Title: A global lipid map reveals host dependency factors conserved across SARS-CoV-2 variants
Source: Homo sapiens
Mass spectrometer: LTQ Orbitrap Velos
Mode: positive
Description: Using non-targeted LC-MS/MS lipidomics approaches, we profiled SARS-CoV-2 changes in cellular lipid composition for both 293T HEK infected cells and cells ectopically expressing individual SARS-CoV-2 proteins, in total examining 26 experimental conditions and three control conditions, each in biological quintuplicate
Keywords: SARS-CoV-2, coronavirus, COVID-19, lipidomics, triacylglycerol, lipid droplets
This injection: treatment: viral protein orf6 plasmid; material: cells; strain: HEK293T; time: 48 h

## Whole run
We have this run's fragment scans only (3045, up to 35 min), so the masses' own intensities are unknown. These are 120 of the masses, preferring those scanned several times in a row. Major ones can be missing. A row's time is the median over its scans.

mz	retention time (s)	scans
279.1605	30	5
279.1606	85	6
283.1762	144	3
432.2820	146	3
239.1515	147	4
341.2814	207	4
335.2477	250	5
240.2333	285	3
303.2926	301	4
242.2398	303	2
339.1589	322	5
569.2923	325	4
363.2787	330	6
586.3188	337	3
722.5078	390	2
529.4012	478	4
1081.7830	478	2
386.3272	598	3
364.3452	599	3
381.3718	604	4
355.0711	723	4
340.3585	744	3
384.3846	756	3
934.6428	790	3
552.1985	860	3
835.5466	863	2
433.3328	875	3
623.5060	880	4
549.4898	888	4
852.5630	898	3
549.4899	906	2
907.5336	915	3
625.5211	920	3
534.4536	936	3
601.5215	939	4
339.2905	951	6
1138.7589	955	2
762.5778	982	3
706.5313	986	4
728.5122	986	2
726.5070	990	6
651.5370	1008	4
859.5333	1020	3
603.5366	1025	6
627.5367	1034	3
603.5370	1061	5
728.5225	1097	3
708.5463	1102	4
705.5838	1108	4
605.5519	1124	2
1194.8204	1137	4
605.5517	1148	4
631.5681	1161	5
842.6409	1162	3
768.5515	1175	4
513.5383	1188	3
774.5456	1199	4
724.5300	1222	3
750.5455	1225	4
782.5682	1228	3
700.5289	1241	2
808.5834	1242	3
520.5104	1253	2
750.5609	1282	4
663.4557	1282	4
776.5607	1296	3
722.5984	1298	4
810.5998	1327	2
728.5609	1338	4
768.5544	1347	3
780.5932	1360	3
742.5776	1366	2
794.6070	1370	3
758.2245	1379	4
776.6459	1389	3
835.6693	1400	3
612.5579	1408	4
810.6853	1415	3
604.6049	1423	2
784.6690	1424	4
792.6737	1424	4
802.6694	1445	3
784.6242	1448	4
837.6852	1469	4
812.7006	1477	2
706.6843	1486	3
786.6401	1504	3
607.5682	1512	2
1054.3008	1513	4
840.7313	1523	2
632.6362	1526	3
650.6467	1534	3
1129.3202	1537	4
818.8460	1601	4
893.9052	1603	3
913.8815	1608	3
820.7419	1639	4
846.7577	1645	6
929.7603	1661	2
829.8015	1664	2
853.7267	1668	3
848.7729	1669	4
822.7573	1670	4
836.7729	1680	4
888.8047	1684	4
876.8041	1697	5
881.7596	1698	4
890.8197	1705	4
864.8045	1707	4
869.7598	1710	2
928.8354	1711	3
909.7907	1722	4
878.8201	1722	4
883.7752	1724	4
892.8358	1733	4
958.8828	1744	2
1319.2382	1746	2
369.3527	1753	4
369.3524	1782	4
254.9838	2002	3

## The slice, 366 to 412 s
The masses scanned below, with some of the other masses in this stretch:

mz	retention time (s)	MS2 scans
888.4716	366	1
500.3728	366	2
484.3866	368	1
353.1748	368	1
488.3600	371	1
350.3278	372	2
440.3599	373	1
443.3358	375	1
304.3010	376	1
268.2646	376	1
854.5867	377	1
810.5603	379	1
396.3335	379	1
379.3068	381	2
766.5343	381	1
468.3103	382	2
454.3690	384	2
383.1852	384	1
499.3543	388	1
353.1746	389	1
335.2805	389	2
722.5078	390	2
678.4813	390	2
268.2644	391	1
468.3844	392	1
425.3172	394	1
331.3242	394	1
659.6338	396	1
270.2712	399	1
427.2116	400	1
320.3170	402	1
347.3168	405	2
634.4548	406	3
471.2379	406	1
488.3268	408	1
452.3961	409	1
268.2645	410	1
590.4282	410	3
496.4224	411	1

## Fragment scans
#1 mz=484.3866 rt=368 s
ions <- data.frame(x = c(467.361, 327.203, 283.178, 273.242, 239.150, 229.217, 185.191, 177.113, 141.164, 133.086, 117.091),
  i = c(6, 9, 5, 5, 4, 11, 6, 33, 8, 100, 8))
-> [M+NH4]+ of C24H50O8; a weak lead is CCCCCCCCCCOCCOCCOCCOCCOCCOCCOCCO or something close to it. (p = 0.56). Class: Organooxygen compounds.
Fragment ions: 117.091 C6H13O2+; 133.086 C6H13O3+; 141.164 C10H21+; 177.113 C8H17O4+; 185.191 C12H25O+; 229.217 C14H29O2+; 239.150 C10H23O6+; 327.203 C14H31O8+ loss of C10H23N

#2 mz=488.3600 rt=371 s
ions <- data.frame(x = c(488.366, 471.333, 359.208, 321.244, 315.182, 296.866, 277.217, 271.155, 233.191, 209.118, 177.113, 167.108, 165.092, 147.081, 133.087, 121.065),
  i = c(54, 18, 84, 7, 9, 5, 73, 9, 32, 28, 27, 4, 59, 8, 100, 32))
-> Ion formula C26H50NO7+; adduct and structure open. (p = 1.00). Class: Benzene and substituted derivatives.
Fragment ions: 121.065 C8H9O+; 147.081 C10H11O+; 165.092 C10H13O2+; 209.118 C12H17O3+; 233.191 C16H25O+; 271.155 C14H23O5+; 315.182 C16H27O6+ loss of C10H23NO; 359.208 C18H31O7+ loss of C8H19N; 471.333 C26H47O7+ loss of NH3

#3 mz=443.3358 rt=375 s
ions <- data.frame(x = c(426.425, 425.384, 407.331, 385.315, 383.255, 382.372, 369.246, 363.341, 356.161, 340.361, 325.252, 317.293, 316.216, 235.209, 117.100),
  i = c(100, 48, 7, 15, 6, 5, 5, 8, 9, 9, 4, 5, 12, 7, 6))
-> Best ion formula, uncertain: C23H48NaO6+. Another ion of the same compound would help confirm this. Some main peaks are unassigned, so the spectrum may be mixed.

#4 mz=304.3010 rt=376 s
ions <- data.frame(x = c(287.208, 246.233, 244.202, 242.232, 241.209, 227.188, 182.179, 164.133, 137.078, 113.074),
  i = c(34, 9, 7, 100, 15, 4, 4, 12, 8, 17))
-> Best ion formula, uncertain: C21H38N+. Some main peaks are unassigned, so the spectrum may be mixed.

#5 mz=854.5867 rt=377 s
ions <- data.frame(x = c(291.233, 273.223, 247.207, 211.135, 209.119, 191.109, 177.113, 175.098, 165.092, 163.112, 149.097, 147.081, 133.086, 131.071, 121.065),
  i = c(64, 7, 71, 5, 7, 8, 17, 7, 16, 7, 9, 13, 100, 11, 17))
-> [M+NH4]+ of C43H80O15; a weak lead is CCCCCCCCCc1ccc(OCCOCCOCCOCCOCCOCCOCCOCCOCCOCCOCCOCCOCCOCCO)cc1 or something close to it. (p = 0.51).
Fragment ions: 121.065 C8H9O+; 131.071 C6H11O3+; 133.086 C6H13O3+; 147.081 C10H11O+; 149.097 C10H13O+; 163.112 C11H15O+; 165.092 C10H13O2+; 175.098 C8H15O4+; 177.113 C8H17O4+; 211.135 C12H19O3+; 247.207 C17H27O+; 273.223 C19H29O+; 291.233 C19H31O2+
Possible structures for C43H80O15 [M+NH4]+ (probability): CCCCCCCCCc1ccc(OCCOCCOCCOCCOCCOCCOCCOCCOCCOCCOCCOCCOCCOCCO)cc1, p=0.23; CCC(C)CCC(CC)c1ccc(OCCOCCOCCOCCOCCOCCOCCOCCOCCOCCOCCOCCOCCOCCO)cc1, p=0.04; CCCCCCC(C)(C)c1ccc(OCCOCCOCCOCCOCCOCCOCCOCCOCCOCCOCCOCCOCCOCCO)cc1, p=0.03; not listed, p=0.70

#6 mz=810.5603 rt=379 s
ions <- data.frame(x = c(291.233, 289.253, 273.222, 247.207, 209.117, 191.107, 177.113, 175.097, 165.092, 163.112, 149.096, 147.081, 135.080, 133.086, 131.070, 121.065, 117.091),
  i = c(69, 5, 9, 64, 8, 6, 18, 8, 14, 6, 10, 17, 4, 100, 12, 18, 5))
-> [M+NH4]+ of C41H76O14; a weak lead is CCCCCCCCCc1ccc(OCCOCCOCCOCCOCCOCCOCCOCCOCCOCCOCCOCCOCCO)cc1 or something close to it. (p = 0.53).
Fragment ions: 117.091 C6H13O2+; 121.065 C8H9O+; 131.070 C6H11O3+; 133.086 C6H13O3+; 135.080 C9H11O+; 147.081 C10H11O+; 149.096 C10H13O+; 163.112 C11H15O+; 165.092 C10H13O2+; 175.097 C8H15O4+; 177.113 C8H17O4+; 191.107 C12H15O2+; 209.117 C12H17O3+; 247.207 C17H27O+; 273.222 C19H29O+; 289.253 C20H33O+; 291.233 C19H31O2+
Possible structures for C41H76O14 [M+NH4]+ (probability): CCCCCCCCCc1ccc(OCCOCCOCCOCCOCCOCCOCCOCCOCCOCCOCCOCCOCCO)cc1, p=0.38; CCC(C)CCC(CC)c1ccc(OCCOCCOCCOCCOCCOCCOCCOCCOCCOCCOCCOCCOCCO)cc1, p=0.06; CCCCCCC(C)(C)c1ccc(OCCOCCOCCOCCOCCOCCOCCOCCOCCOCCOCCOCCOCCO)cc1, p=0.05; CCCCCC(C)(CC)c1ccc(OCCOCCOCCOCCOCCOCCOCCOCCOCCOCCOCCOCCOCCO)cc1, p=0.04; not listed, p=0.47

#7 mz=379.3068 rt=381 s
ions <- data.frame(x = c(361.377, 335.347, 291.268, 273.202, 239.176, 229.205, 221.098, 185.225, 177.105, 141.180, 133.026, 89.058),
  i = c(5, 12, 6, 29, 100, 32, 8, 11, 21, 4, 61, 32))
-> Ion formula C20H43O6+; adduct and structure open. This scan alone may not settle the call. Some main peaks are unassigned, so the spectrum may be mixed.

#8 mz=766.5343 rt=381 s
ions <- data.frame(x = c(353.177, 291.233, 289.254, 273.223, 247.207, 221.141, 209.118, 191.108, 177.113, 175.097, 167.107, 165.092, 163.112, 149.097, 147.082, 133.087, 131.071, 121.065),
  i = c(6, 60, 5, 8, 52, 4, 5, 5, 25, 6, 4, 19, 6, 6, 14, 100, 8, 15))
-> [M+NH4]+ of C39H72O13; a weak lead is CCCCCCCCCc1ccc(OCCOCCOCCOCCOCCOCCOCCOCCOCCOCCOCCOCCO)cc1 or something close to it. (p = 0.53). Class: Phenol ethers.
Fragment ions: 121.065 C8H9O+; 131.071 C6H11O3+; 133.087 C6H13O3+; 147.082 C10H11O+; 149.097 C10H13O+; 163.112 C11H15O+; 165.092 C10H13O2+; 167.107 C10H15O2+; 175.097 C8H15O4+; 177.113 C8H17O4+; 209.118 C12H17O3+; 247.207 C17H27O+; 273.223 C19H29O+; 289.254 C20H33O+; 291.233 C19H31O2+; 353.177 C22H25O4+
Possible structures for C39H72O13 [M+NH4]+ (probability): CCCCCCCCCc1ccc(OCCOCCOCCOCCOCCOCCOCCOCCOCCOCCOCCOCCO)cc1, p=0.36; CCC(C)CCC(CC)c1ccc(OCCOCCOCCOCCOCCOCCOCCOCCOCCOCCOCCOCCO)cc1, p=0.04; CCCCCCC(C)(C)c1ccc(OCCOCCOCCOCCOCCOCCOCCOCCOCCOCCOCCOCCO)cc1, p=0.03; not listed, p=0.57

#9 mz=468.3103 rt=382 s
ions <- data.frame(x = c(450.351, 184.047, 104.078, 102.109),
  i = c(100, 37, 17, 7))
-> Best ion formula, uncertain: C22H47NO7P+. This scan alone may not settle the call. Some main peaks are unassigned, so the spectrum may be mixed.

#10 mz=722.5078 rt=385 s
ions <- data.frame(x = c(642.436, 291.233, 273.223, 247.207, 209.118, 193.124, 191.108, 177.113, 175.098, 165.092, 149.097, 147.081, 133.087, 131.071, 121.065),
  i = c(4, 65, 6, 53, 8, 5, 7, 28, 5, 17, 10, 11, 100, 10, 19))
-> [M+NH4]+ of C37H68O12; a weak lead is CCCCCCCCCc1ccc(OCCOCCOCCOCCOCCOCCOCCOCCOCCOCCOCCO)cc1 or something close to it. (p = 0.53). Class: Phenol ethers.
Fragment ions: 121.065 C8H9O+; 131.071 C6H11O3+; 133.087 C6H13O3+; 147.081 C10H11O+; 149.097 C10H13O+; 165.092 C10H13O2+; 175.098 C8H15O4+; 177.113 C8H17O4+; 193.124 C12H17O2+; 209.118 C12H17O3+; 247.207 C17H27O+; 273.223 C19H29O+; 291.233 C19H31O2+
Possible structures for C37H68O12 [M+NH4]+ (probability): CCCCCCCCCc1ccc(OCCOCCOCCOCCOCCOCCOCCOCCOCCOCCOCCO)cc1, p=0.39; CCCCCCC(C)(C)c1ccc(OCCOCCOCCOCCOCCOCCOCCOCCOCCOCCOCCO)cc1, p=0.05; CCC(C)CCC(CC)c1ccc(OCCOCCOCCOCCOCCOCCOCCOCCOCCOCCOCCO)cc1, p=0.05; CCCCCC(C)(CC)c1ccc(OCCOCCOCCOCCOCCOCCOCCOCCOCCOCCOCCO)cc1, p=0.04; not listed, p=0.47

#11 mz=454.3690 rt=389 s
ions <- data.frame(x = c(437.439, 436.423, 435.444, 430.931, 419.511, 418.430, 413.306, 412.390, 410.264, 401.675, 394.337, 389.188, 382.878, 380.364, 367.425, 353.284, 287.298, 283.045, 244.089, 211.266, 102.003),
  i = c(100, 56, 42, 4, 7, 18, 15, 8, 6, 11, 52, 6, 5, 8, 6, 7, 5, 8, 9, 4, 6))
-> Best ion formula, uncertain: C30H48NO2+. This scan alone may not settle the call. Some main peaks are unassigned, so the spectrum may be mixed.

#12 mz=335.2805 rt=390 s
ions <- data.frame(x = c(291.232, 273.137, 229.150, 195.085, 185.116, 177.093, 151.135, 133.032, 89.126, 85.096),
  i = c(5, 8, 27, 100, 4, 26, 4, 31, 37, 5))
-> Ion formula C18H39O5+; adduct and structure open. This scan alone may not settle the call. Some main peaks are unassigned, so the spectrum may be mixed.

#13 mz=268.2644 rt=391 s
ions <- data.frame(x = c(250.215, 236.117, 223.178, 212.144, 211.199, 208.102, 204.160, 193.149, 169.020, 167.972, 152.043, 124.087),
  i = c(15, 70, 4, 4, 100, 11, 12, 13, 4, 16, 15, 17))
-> Best ion formula, uncertain: C17H34NO+. This scan alone may not settle the call. Some main peaks are unassigned, so the spectrum may be mixed.

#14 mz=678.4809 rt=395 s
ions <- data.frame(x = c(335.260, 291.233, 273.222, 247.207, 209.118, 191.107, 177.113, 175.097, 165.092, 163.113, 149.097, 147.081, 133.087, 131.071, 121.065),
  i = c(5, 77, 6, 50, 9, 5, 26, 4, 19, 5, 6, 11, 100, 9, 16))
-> [M+NH4]+ of C35H64O11; a weak lead is CCCCCCCCCc1ccc(OCCOCCOCCOCCOCCOCCOCCOCCOCCOCCO)cc1 or something close to it. (p = 0.53). Class: Phenol ethers.
Fragment ions: 121.065 C8H9O+; 131.071 C6H11O3+; 133.087 C6H13O3+; 147.081 C10H11O+; 149.097 C10H13O+; 163.113 C11H15O+; 165.092 C10H13O2+; 175.097 C8H15O4+; 177.113 C8H17O4+; 191.107 C12H15O2+; 209.118 C12H17O3+; 247.207 C17H27O+; 273.222 C19H29O+; 291.233 C19H31O2+; 335.260 C21H35O3+
Possible structures for C35H64O11 [M+NH4]+ (probability): CCCCCCCCCc1ccc(OCCOCCOCCOCCOCCOCCOCCOCCOCCOCCO)cc1, p=0.34; CC(C)CC(C)CC(C)c1ccc(OCCOCCOCCOCCOCCOCCOCCOCCOCCOCCO)cc1, p=0.06; CCC(C)CCC(CC)c1ccc(OCCOCCOCCOCCOCCOCCOCCOCCOCCOCCO)cc1, p=0.06; CCCCCCC(C)(C)c1ccc(OCCOCCOCCOCCOCCOCCOCCOCCOCCOCCO)cc1, p=0.04; CC(C)CCCCCCc1ccc(OCCOCCOCCOCCOCCOCCOCCOCCOCCOCCO)cc1, p=0.03; not listed, p=0.47

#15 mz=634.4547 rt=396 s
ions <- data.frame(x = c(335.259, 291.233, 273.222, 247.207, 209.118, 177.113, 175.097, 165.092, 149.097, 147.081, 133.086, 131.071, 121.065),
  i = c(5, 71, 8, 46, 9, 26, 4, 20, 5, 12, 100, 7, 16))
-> [M+NH4]+ of C33H60O10; best candidate, uncertain: Nonoxynol-9, CCCCCCCCCc1ccc(OCCOCCOCCOCCOCCOCCOCCOCCOCCO)cc1. (p = 0.52). Class: Phenol ethers.
Fragment ions: 121.065 C8H9O+; 131.071 C6H11O3+; 133.086 C6H13O3+; 147.081 C10H11O+; 149.097 C10H13O+; 165.092 C10H13O2+; 175.097 C8H15O4+; 177.113 C8H17O4+; 209.118 C12H17O3+; 247.207 C17H27O+; 273.222 C19H29O+; 291.233 C19H31O2+; 335.259 C21H35O3+
Possible structures for C33H60O10 [M+NH4]+ (probability): Nonoxynol-9, CCCCCCCCCc1ccc(OCCOCCOCCOCCOCCOCCOCCOCCOCCO)cc1, p=0.52; CCC(C)CCC(CC)c1ccc(OCCOCCOCCOCCOCCOCCOCCOCCOCCO)cc1, p=0.07; CCC(C)CC(C)(CC)c1ccc(OCCOCCOCCOCCOCCOCCOCCOCCOCCO)cc1, p=0.06; CCCCCCC(C)(C)c1ccc(OCCOCCOCCOCCOCCOCCOCCOCCOCCO)cc1, p=0.05; not listed, p=0.30

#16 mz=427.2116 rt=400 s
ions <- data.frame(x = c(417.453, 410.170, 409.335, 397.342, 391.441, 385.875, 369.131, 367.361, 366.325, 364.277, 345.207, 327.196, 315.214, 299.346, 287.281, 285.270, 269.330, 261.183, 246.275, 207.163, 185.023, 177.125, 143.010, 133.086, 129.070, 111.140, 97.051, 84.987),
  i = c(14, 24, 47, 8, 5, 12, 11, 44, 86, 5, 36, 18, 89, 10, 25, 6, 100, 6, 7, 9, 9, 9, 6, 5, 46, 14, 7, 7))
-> Fragments with one fitting formula: 129.070 C10H9+, 97.051 C3H5N4+. Formula: undetermined. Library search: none.

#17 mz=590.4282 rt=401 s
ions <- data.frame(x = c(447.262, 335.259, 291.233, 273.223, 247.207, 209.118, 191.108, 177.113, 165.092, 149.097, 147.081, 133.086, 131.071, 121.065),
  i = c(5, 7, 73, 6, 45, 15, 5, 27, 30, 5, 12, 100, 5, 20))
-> [M+NH4]+ of C31H56O9; a weak lead is CCCCCCCCCc1ccc(OCCOCCOCCOCCOCCOCCOCCOCCO)cc1 or something close to it. (p = 0.52).
Fragment ions: 121.065 C8H9O+; 131.071 C6H11O3+; 147.081 C10H11O+; 149.097 C10H13O+; 165.092 C10H13O2+; 191.108 C12H15O2+; 209.118 C12H17O3+; 247.207 C17H27O+; 273.223 C19H29O+; 291.233 C19H31O2+; 447.262 C22H39O9+ loss of C9H21N
Possible structures for C31H56O9 [M+NH4]+ (probability): CCCCCCCCCc1ccc(OCCOCCOCCOCCOCCOCCOCCOCCO)cc1, p=0.32; CCCCCCC(C)(C)c1ccc(OCCOCCOCCOCCOCCOCCOCCOCCO)cc1, p=0.06; CCC(C)CCC(CC)c1ccc(OCCOCCOCCOCCOCCOCCOCCOCCO)cc1, p=0.04; CCCCC(CCCC)c1ccc(OCCOCCOCCOCCOCCOCCOCCOCCO)cc1, p=0.04; CCCCCC(C)(CC)c1ccc(OCCOCCOCCOCCOCCOCCOCCOCCO)cc1, p=0.03; not listed, p=0.51

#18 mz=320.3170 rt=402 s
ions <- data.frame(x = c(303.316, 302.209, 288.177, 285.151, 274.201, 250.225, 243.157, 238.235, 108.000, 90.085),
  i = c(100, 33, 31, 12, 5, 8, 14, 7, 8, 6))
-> Best ion formula, uncertain: C18H42NO3+. Another ion of the same compound would help confirm this.

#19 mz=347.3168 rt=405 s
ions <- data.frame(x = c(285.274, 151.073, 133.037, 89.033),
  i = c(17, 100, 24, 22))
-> Ion formula C20H43O4+; adduct and structure open. This scan alone may not settle the call. Some main peaks are unassigned, so the spectrum may be mixed.

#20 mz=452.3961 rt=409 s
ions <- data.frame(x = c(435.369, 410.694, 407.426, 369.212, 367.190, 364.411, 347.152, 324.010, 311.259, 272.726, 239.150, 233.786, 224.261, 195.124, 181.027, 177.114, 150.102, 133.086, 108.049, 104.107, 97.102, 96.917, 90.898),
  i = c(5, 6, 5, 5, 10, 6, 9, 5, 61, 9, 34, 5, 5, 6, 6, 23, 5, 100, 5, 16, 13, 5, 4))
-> [M+NH4]+ of C24H50O6; a weak lead is CCCCCCCCCCCCCCOCCOCCOCCOCCOCCO or something close to it. (p = 0.51). Class: Organooxygen compounds.
Fragment ions: 97.102 C7H13+; 195.124 C8H19O5+; 239.150 C10H23O6+; 435.369 C24H51O6+ loss of NH3

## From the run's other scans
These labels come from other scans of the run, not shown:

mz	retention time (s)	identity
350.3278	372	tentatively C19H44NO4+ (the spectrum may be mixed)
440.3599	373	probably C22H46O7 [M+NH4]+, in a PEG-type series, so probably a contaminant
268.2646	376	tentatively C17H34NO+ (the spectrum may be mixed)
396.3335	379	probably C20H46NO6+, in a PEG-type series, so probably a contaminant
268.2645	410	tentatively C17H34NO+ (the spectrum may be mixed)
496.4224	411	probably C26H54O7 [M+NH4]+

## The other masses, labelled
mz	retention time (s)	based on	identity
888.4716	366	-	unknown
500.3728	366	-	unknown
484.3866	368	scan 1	tentatively CCCCCCCCCCOCCOCCOCCOCCOCCOCCOCCO or an isomer, C24H50O8 [M+NH4]+, usually a lab contaminant
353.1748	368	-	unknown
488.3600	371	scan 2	C26H50NO7+, in a PEG-type series, so probably a contaminant
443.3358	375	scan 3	tentatively C23H48NaO6+ (the spectrum may be mixed)
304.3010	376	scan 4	tentatively C21H38N+ (the spectrum may be mixed)
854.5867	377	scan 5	tentatively CCCCCCCCCc1ccc(OCCOCCOCCOCCOCCOCCOCCOCCOCCOCCOCCOCCOCCOCCO)cc1 or an isomer, C43H80O15 [M+NH4]+, usually a lab contaminant
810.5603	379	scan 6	tentatively CCCCCCCCCc1ccc(OCCOCCOCCOCCOCCOCCOCCOCCOCCOCCOCCOCCOCCO)cc1 or an isomer, C41H76O14 [M+NH4]+, usually a lab contaminant
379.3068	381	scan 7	probably C20H43O6+ (the spectrum may be mixed)
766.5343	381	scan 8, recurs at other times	tentatively CCCCCCCCCc1ccc(OCCOCCOCCOCCOCCOCCOCCOCCOCCOCCOCCOCCO)cc1 or an isomer, C39H72O13 [M+NH4]+, usually a lab contaminant (perhaps background, or a peak's tail)
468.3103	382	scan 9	tentatively C22H47NO7P+ (the spectrum may be mixed)
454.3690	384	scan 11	tentatively C30H48NO2+ (the spectrum may be mixed)
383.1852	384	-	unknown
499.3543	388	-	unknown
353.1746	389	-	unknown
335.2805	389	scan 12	probably C18H39O5+ (the spectrum may be mixed)
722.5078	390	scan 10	tentatively CCCCCCCCCc1ccc(OCCOCCOCCOCCOCCOCCOCCOCCOCCOCCOCCO)cc1 or an isomer, C37H68O12 [M+NH4]+, usually a lab contaminant
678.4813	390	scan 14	tentatively CCCCCCCCCc1ccc(OCCOCCOCCOCCOCCOCCOCCOCCOCCOCCO)cc1 or an isomer, C35H64O11 [M+NH4]+, usually a lab contaminant
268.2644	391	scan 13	tentatively C17H34NO+ (the spectrum may be mixed)
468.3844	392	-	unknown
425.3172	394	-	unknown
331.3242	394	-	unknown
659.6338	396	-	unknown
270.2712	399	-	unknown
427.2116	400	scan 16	unknown
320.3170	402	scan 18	tentatively C18H42NO3+
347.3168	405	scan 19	probably C20H43O4+ (the spectrum may be mixed)
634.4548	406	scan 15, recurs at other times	tentatively Nonoxynol-9, C33H60O10 [M+NH4]+, usually a lab contaminant (perhaps background, or a peak's tail)
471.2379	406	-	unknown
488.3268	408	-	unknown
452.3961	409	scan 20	tentatively CCCCCCCCCCCCCCOCCOCCOCCOCCOCCO or an isomer, C24H50O6 [M+NH4]+, usually a lab contaminant
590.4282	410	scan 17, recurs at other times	tentatively CCCCCCCCCc1ccc(OCCOCCOCCOCCOCCOCCOCCOCCO)cc1 or an isomer, C31H56O9 [M+NH4]+, usually a lab contaminant (perhaps background, or a peak's tail)